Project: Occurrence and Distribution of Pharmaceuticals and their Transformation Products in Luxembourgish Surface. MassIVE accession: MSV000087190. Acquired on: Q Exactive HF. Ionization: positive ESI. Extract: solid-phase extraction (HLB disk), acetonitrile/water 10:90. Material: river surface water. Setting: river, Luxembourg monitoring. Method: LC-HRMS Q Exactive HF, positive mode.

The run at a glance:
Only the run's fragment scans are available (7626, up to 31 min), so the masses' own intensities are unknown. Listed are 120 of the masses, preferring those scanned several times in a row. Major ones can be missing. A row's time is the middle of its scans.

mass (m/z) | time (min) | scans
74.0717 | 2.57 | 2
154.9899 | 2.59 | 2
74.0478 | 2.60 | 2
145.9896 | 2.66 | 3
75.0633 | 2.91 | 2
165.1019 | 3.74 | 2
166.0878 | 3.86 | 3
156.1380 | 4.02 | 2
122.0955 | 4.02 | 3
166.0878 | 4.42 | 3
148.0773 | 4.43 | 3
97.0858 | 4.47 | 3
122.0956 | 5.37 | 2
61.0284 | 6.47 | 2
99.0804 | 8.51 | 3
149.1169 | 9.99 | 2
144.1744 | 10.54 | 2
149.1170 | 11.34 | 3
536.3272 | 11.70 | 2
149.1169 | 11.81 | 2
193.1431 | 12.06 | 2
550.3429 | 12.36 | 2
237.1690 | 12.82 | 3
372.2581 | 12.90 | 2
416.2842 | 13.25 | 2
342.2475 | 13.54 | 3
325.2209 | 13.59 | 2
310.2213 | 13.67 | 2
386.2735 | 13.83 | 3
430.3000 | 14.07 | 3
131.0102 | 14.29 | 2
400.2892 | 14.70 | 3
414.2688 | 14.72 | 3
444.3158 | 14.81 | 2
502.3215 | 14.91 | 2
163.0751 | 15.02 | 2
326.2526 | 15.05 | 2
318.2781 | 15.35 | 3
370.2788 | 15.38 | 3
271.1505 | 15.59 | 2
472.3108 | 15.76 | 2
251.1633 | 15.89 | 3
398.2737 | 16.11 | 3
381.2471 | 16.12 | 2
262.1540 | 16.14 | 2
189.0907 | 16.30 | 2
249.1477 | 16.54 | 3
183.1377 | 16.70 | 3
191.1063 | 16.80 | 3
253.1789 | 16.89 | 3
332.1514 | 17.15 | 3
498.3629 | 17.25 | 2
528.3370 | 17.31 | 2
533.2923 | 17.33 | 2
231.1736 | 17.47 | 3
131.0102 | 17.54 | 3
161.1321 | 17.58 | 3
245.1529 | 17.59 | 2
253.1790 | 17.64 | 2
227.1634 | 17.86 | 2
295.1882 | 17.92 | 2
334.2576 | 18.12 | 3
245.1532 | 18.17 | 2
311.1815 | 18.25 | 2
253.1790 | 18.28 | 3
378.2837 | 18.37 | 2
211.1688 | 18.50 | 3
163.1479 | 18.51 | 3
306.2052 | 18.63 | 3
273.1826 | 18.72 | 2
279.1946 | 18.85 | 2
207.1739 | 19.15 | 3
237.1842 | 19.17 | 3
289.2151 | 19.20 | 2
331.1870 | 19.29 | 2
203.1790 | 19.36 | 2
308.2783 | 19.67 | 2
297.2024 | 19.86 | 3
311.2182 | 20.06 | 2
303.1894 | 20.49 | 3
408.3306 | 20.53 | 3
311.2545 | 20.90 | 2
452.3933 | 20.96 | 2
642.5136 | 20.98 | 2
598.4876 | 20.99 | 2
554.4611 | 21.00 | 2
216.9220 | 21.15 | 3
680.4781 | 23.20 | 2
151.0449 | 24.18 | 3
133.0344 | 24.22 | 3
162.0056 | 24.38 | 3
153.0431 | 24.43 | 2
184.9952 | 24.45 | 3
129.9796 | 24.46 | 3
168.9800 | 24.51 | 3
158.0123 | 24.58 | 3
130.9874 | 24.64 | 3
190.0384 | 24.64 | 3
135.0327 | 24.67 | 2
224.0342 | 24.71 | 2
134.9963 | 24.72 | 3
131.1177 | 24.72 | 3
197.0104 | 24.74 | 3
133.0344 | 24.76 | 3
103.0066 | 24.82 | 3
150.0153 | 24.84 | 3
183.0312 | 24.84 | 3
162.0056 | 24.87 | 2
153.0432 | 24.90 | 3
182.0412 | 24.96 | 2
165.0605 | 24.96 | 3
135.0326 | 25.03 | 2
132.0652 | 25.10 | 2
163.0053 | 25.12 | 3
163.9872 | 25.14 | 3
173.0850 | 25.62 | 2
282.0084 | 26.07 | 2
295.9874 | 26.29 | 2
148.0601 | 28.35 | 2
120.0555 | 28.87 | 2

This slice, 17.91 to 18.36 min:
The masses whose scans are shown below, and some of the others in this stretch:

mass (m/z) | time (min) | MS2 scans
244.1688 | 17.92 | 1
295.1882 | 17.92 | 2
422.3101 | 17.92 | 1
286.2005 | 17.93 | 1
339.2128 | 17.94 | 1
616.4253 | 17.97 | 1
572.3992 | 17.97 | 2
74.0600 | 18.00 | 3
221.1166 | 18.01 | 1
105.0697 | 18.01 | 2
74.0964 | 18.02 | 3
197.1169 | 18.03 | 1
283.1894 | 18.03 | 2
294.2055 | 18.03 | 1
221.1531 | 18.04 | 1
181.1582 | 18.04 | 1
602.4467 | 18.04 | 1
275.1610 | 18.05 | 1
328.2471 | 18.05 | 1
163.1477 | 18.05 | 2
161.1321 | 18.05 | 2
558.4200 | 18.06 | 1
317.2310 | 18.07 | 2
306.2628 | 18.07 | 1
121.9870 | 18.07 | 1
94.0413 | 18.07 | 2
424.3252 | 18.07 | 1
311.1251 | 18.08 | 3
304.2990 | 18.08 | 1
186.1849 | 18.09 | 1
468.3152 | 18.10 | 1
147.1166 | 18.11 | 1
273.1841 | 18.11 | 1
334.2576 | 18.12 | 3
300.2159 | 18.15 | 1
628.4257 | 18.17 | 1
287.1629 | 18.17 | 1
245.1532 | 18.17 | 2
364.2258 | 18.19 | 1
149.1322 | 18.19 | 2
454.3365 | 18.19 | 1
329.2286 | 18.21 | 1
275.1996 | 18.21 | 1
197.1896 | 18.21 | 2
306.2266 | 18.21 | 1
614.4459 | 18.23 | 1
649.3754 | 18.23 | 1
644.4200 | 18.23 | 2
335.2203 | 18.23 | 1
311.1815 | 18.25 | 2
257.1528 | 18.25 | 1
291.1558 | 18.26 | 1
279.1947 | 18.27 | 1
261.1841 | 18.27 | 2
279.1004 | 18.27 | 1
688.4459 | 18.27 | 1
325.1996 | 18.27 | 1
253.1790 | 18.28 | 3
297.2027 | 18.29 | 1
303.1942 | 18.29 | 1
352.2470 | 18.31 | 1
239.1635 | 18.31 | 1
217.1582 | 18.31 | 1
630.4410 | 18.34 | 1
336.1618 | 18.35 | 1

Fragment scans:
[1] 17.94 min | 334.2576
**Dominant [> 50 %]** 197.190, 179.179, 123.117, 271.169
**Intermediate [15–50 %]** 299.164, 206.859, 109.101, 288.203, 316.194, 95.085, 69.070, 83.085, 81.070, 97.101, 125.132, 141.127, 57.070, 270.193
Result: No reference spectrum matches. Formula candidates: C17H36NO5+, score 0.08. Low-mass fragments fit 125.132 C9H17+, 123.117 C9H15+, 109.101 C8H13+, 97.101 C7H13+, 95.085 C7H11+, 83.085 C6H11+, 81.070 C6H9+, 69.070 C5H9+, 57.070 C4H9+.

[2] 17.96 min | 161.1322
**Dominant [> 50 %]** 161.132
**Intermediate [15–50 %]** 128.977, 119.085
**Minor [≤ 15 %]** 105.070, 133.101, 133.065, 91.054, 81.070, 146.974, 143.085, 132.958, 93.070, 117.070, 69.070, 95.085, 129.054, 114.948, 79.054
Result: Ion formula C12H17+; adduct and structure open. (p = 1.00).
Peak assignments:
  69.070 C5H9+
  79.054 C6H7+
  81.070 C6H9+
  91.054 C7H7+
  93.070 C7H9+
  95.085 C7H11+
  105.070 C8H9+
  117.070 C9H9+
  119.085 C9H11+
  133.101 C10H13+
  161.132 C12H17+ precursor
Candidates for C12H18O [M+H-H2O]+, with the chance of each:
  1-ethenyl-2-methyl-5-prop-1-en-2-ylcyclohex-2-en-1-ol, C=CC1(O)CC(C(=C)C)CC=C1C 6%
  3-(6,6-dimethyl-2-bicyclo[3.1.1]hept-2-enyl)prop-2-en-1-ol, CC1(C)C2CC=C(C=CCO)C1C2 4%
  not listed 90%

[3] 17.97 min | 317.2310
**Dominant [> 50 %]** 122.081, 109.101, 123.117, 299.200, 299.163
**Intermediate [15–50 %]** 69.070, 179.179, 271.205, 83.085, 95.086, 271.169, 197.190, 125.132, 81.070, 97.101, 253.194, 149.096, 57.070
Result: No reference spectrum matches. No formula scored well. Low-mass fragments fit 125.132 C9H17+, 123.117 C9H15+, 109.101 C8H13+, 97.101 C7H13+, 95.086 C7H11+, 83.085 C6H11+, 81.070 C6H9+, 69.070 C5H9+, 57.070 C4H9+.

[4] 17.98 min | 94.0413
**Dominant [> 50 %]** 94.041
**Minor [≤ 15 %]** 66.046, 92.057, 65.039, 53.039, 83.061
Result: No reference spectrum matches. No formula scored well. Neutral losses: CO to 66.046. Low-mass fragments fit 65.039 C5H5+, 53.039 C4H5+.

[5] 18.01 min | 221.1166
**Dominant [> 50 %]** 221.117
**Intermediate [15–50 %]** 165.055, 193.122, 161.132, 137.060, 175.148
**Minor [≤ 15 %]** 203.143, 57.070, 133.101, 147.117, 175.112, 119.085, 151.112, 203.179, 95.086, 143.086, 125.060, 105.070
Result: Ion formula C13H17O3+; adduct and structure open. A better scan would help confirm this. (p = 0.98).
Peak assignments:
  57.070 C4H9+
  95.086 C7H11+
  105.070 C8H9+
  119.085 C9H11+
  125.060 C7H9O2+
  133.101 C10H13+
  137.060 C8H9O2+
  143.086 C11H11+
  147.117 C11H15+
  151.112 C10H15O+
  165.055 C9H9O3+
  175.112 C12H15O+
  193.122 C12H17O2+
  221.117 C13H17O3+ precursor

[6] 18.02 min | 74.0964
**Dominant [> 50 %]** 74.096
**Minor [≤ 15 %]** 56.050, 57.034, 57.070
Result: Best ion formula, uncertain: C4H12N+.

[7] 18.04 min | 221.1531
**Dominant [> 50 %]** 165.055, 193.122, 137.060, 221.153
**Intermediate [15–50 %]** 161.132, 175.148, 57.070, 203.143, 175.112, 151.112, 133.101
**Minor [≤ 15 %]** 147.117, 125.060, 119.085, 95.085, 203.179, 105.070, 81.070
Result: Ion formula C14H21O2+; adduct and structure open. (p = 0.93).
Peak assignments:
  57.070 C4H9+
  81.070 C6H9+
  95.085 C7H11+
  105.070 C8H9+
  119.085 C9H11+
  125.060 C7H9O2+
  133.101 C10H13+
  137.060 C8H9O2+
  147.117 C11H15+
  151.112 C10H15O+
  161.132 C12H17+
  175.112 C12H15O+
  175.148 C13H19+
  193.122 C12H17O2+
  203.143 C14H19O+
  221.153 C14H21O2+ precursor

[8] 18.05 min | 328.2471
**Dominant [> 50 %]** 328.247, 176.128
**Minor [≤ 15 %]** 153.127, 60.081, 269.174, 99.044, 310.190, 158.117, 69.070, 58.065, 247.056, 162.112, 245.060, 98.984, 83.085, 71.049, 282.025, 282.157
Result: C18H34NO4+; most likely C18H34NO4 as [M]+. No structure assigned. (p = 0.79).
Peak assignments:
  60.081 C3H10N+
  69.070 C5H9+
  99.044 C5H7O2+
  153.127 C10H17O+
  158.117 C8H16NO2+
  176.128 C8H18NO3+
  269.174 C15H25O4+
  328.247 C18H34NO4+ precursor
Candidates for C18H34NO4 [M]+, with the chance of each:
  CCCCCCCC=CC(=O)OC(CC[N+](C)(C)C)CC(=O)O (in silico) 19%
  not listed 81%

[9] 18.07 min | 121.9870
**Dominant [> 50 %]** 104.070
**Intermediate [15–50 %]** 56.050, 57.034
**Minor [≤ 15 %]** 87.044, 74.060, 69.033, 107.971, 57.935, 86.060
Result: Reads as inorganic or metal-containing ion. A better scan would help confirm this. (p = 0.61)

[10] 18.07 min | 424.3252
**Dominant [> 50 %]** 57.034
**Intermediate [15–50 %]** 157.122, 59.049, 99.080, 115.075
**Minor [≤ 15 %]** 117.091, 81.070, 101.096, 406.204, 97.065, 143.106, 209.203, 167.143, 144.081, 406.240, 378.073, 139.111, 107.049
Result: Tentatively C=CCOCC(C)OCC(C)OCC(C)OCC(C)OCC(C)OCC(C)O (C21H42O7, [M+NH4]+). (p = 0.60).
Peak assignments:
  57.034 C3H5O+
  59.049 C3H7O+
  81.070 C6H9+
  99.080 C6H11O+
  101.096 C6H13O+
  115.075 C6H11O2+
  117.091 C6H13O2+
  157.122 C9H17O2+
Candidates for C21H42O7 [M+NH4]+, with the chance of each:
  C=CCOCC(C)OCC(C)OCC(C)OCC(C)OCC(C)OCC(C)O 60%
  C=CCOC(C)COC(C)COC(C)COC(C)COC(C)COC(C)CO (in silico) 3%
  not listed 37%

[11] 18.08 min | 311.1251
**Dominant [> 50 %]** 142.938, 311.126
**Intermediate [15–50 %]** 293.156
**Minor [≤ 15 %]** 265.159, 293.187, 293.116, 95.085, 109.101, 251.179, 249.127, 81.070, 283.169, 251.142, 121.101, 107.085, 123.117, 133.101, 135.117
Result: Best ion formula, uncertain: C17H20NaO4+. Another ion of the same compound would help confirm this.

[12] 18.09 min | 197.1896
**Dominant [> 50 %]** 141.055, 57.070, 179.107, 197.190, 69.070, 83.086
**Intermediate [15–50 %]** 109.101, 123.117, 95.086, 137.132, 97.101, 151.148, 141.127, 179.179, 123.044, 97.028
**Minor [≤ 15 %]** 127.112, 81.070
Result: Ion formula C13H25O+; adduct and structure open. (p = 1.00).
Peak assignments:
  57.070 C4H9+
  69.070 C5H9+
  81.070 C6H9+
  83.086 C6H11+
  95.086 C7H11+
  97.101 C7H13+
  109.101 C8H13+
  123.117 C9H15+
  127.112 C8H15O+
  137.132 C10H17+
  141.127 C9H17O+
  151.148 C11H19+
  179.179 C13H23+
  197.190 C13H25O+ precursor

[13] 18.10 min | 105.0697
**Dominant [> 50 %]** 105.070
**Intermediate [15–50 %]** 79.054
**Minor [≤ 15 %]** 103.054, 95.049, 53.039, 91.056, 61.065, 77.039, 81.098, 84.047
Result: Ion formula C8H9+; adduct and structure open.

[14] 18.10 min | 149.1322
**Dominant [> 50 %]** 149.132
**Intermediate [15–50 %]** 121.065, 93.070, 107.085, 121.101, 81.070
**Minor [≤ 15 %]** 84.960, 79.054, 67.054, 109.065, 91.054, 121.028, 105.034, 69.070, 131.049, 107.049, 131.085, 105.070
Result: Ion formula C11H17+; adduct and structure open. (p = 1.00).
Peak assignments:
  67.054 C5H7+
  69.070 C5H9+
  79.054 C6H7+
  81.070 C6H9+
  91.054 C7H7+
  93.070 C7H9+
  105.070 C8H9+
  107.085 C8H11+
  121.101 C9H13+
  149.132 C11H17+ precursor

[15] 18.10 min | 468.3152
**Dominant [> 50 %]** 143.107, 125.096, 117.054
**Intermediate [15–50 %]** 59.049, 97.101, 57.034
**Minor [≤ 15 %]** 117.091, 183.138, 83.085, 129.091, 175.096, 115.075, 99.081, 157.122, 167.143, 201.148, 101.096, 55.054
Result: C22H46NO9+; most likely C22H42O9 as [M+NH4]+. No structure assigned. (p = 0.79).
Peak assignments:
  57.034 C3H5O+
  59.049 C3H7O+
  83.085 C6H11+
  97.101 C7H13+
  99.081 C6H11O+
  115.075 C6H11O2+
  117.054 C5H9O3+
  117.091 C6H13O2+
  125.096 C8H13O+
  129.091 C7H13O2+
  143.107 C8H15O2+
  175.096 C8H15O4+
  183.138 C11H19O2+

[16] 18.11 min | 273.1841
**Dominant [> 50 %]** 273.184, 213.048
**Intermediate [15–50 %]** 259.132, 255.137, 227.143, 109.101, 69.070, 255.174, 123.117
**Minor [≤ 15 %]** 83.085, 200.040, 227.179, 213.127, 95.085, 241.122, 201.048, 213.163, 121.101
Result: Ion formula C18H25O2+; adduct and structure open. A better scan would help confirm this. (p = 0.97).
Peak assignments:
  69.070 C5H9+
  83.085 C6H11+
  95.085 C7H11+
  109.101 C8H13+
  121.101 C9H13+
  123.117 C9H15+
  213.127 C15H17O+
  213.163 C16H21+
  227.143 C16H19O+
  227.179 C17H23+
  255.174 C18H23O+
  273.184 C18H25O2+ precursor

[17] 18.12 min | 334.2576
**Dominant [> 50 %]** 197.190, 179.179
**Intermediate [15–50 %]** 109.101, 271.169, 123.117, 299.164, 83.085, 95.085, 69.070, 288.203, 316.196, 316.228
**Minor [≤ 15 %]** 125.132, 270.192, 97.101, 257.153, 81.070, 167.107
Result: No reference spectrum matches. Formula candidates: C17H36NO5+, score 0.12. Low-mass fragments fit 125.132 C9H17+, 123.117 C9H15+, 109.101 C8H13+, 97.101 C7H13+, 95.085 C7H11+, 83.085 C6H11+, 81.070 C6H9+, 69.070 C5H9+.

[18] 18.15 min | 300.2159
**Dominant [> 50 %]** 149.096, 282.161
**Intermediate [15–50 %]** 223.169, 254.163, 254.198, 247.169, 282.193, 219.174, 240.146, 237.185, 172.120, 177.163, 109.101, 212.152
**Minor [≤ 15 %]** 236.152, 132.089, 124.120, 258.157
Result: Ion formula C16H30NO4+; adduct and structure open. A better scan would help confirm this.

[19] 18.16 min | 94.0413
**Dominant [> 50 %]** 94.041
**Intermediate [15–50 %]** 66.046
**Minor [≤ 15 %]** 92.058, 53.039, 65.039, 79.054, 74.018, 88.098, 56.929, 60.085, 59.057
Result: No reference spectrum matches. No formula scored well. Neutral losses: CO to 66.046. Low-mass fragments fit 65.039 C5H5+, 53.039 C4H5+.

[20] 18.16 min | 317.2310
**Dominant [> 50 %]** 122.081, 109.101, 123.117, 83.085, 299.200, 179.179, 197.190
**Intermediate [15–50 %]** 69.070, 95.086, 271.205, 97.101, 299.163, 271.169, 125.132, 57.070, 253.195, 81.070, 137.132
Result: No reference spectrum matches. No formula scored well. Low-mass fragments fit 137.132 C10H17+, 125.132 C9H17+, 123.117 C9H15+, 109.101 C8H13+, 97.101 C7H13+, 95.086 C7H11+, 83.085 C6H11+, 81.070 C6H9+, 69.070 C5H9+, 57.070 C4H9+.

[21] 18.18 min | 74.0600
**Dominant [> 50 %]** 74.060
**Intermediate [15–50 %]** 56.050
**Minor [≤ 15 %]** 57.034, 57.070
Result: Best ion formula, uncertain: C3H8NO+. (p = 0.89).
Peak assignments:
  56.050 C3H6N+
  57.034 C3H5O+
  74.060 C3H8NO+ precursor
Candidates for C3H7NO [M+H]+, with the chance of each:
  2-aminoprop-2-en-1-ol, C=C(N)CO 15%
  N-Methylacetamide, CNC(C)=O 11%
  Propanamide, CCC(N)=O 9%
  3-aminoprop-2-en-1-ol, NC=CCO 8%
  Aminoacetone, CC(=O)CN 7%
  not listed 50%

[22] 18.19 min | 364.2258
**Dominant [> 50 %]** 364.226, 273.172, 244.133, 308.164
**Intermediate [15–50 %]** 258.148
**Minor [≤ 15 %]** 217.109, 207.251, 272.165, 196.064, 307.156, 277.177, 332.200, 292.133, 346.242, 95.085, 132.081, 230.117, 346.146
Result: C24H30NO2+; most likely C24H29NO2 as [M+H]+. No structure assigned. (p = 0.76).
Peak assignments:
  244.133 C15H18NO2+
  258.148 C16H20NO2+
  272.165 C17H22NO2+
  273.172 C17H23NO2+•
  308.164 C20H22NO2+
  364.226 C24H30NO2+ precursor

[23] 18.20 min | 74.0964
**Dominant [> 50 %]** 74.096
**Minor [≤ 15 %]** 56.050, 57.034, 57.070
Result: Best ion formula, uncertain: C4H12N+.

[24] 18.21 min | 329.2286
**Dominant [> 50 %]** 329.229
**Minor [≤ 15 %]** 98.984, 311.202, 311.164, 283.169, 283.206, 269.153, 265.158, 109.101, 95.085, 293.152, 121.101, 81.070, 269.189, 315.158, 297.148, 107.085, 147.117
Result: Best ion formula, uncertain: C16H34NaO5+. Another ion of the same compound would help confirm this.

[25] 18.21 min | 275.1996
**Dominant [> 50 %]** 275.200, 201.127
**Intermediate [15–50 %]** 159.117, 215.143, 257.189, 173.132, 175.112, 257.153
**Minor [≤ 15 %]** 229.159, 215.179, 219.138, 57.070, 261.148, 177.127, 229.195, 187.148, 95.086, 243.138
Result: Ion formula C18H27O2+; adduct and structure open. (p = 1.00).
Peak assignments:
  57.070 C4H9+
  95.086 C7H11+
  159.117 C12H15+
  173.132 C13H17+
  175.112 C12H15O+
  177.127 C12H17O+
  187.148 C14H19+
  201.127 C14H17O+
  215.143 C15H19O+
  215.179 C16H23+
  219.138 C14H19O2+
  229.159 C16H21O+
  229.195 C17H25+
  257.189 C18H25O+
  275.200 C18H27O2+ precursor

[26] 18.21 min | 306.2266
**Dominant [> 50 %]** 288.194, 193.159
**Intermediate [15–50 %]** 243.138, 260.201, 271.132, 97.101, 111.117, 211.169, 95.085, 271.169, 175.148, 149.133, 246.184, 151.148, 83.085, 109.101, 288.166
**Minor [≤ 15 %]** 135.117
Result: Best ion formula, uncertain: C15H32NO5+. This spectrum alone may not be enough to confirm it. (p = 0.55).
Peak assignments:
  83.085 C6H11+
  95.085 C7H11+
  97.101 C7H13+
  109.101 C8H13+
  111.117 C8H15+
  135.117 C10H15+
  149.133 C11H17+
  151.148 C11H19+
  175.148 C13H19+
  193.159 C13H21O+
  211.169 C13H23O2+

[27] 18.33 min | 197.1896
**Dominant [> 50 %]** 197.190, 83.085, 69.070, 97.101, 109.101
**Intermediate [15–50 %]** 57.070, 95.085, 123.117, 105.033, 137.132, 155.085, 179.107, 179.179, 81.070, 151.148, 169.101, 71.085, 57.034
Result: Ion formula C13H25O+; adduct and structure open. (p = 1.00).
Peak assignments:
  57.034 C3H5O+
  57.070 C4H9+
  69.070 C5H9+
  71.085 C5H11+
  81.070 C6H9+
  83.085 C6H11+
  95.085 C7H11+
  97.101 C7H13+
  109.101 C8H13+
  123.117 C9H15+
  137.132 C10H17+
  151.148 C11H19+
  179.179 C13H23+
  197.190 C13H25O+ precursor

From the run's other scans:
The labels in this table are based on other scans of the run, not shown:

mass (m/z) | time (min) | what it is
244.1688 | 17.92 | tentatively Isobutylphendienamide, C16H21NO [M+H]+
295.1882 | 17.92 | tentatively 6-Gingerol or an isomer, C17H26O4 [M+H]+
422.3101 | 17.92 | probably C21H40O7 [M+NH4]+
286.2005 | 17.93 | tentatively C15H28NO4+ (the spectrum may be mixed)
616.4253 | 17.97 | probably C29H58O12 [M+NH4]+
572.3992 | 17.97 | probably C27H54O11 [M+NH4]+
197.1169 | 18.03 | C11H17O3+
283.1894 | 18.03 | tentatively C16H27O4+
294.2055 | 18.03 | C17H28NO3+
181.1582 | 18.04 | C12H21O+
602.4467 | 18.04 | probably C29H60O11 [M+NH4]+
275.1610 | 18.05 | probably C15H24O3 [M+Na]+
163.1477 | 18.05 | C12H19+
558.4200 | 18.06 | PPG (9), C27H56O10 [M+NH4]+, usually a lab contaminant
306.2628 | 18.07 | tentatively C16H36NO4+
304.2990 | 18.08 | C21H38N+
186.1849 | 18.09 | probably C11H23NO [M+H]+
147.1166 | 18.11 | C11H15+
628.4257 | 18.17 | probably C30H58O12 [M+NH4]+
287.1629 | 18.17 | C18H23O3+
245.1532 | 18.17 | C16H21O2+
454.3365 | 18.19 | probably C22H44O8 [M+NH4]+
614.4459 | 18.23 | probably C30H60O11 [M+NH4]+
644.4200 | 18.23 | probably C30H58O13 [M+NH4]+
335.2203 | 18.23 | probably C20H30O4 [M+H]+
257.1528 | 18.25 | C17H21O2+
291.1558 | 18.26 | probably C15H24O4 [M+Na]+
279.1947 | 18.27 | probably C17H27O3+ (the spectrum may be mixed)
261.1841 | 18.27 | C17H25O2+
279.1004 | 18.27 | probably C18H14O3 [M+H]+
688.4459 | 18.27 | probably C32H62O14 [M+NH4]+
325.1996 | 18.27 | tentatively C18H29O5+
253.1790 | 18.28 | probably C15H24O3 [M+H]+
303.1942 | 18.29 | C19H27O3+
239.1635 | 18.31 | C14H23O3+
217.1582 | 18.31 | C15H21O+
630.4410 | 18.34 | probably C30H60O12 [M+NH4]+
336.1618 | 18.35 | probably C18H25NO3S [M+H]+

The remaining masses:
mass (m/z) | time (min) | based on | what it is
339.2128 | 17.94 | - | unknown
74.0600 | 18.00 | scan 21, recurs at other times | tentatively C3H8NO+ (perhaps background, or a peak's tail)
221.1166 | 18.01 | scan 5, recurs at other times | probably C13H17O3+ (perhaps background, or a peak's tail)
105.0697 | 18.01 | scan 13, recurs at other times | probably C8H9+ (perhaps background, or a peak's tail)
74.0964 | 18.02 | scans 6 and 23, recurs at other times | tentatively C4H12N+ (perhaps background, or a peak's tail)
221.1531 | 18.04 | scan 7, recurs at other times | C14H21O2+ (perhaps background, or a peak's tail)
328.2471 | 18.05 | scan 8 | probably C18H34NO4 [M]+
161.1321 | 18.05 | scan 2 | C12H17+
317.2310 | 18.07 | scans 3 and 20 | unknown
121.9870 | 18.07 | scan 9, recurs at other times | probably an inorganic or metal-containing ion (perhaps background, or a peak's tail)
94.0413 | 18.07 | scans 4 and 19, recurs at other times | unknown (perhaps background, or a peak's tail)
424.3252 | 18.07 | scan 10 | tentatively C=CCOCC(C)OCC(C)OCC(C)OCC(C)OCC(C)OCC(C)O, C21H42O7 [M+NH4]+, usually a lab contaminant
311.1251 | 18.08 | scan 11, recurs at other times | tentatively C17H20NaO4+ (perhaps background, or a peak's tail)
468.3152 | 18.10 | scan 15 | probably C22H42O9 [M+NH4]+
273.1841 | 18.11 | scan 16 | probably C18H25O2+
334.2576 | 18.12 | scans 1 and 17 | unknown
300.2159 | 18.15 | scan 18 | probably C16H30NO4+
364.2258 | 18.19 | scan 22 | probably C24H29NO2 [M+H]+
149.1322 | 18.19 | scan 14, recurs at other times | C11H17+ (perhaps background, or a peak's tail)
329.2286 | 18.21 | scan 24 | tentatively C16H34NaO5+
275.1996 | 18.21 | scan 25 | C18H27O2+
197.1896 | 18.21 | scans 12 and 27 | C13H25O+
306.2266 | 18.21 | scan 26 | tentatively C15H32NO5+
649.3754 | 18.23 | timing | probably [M+Na]+ of the molecule that gives 644.4200 (C30H58O13)
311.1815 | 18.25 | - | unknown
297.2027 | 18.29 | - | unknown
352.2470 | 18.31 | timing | probably [M+NH4]+ of the molecule that gives 335.2203 (C20H30O4)

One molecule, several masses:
- At 18.23 min, 2 masses probably come from one molecule, C30H58O13: 644.4200 [M+NH4]+ and 649.3754 [M+Na]+.
- At 18.23 min, 2 masses probably come from one molecule, C20H30O4: 335.2203 [M+H]+ and 352.2470 [M+NH4]+.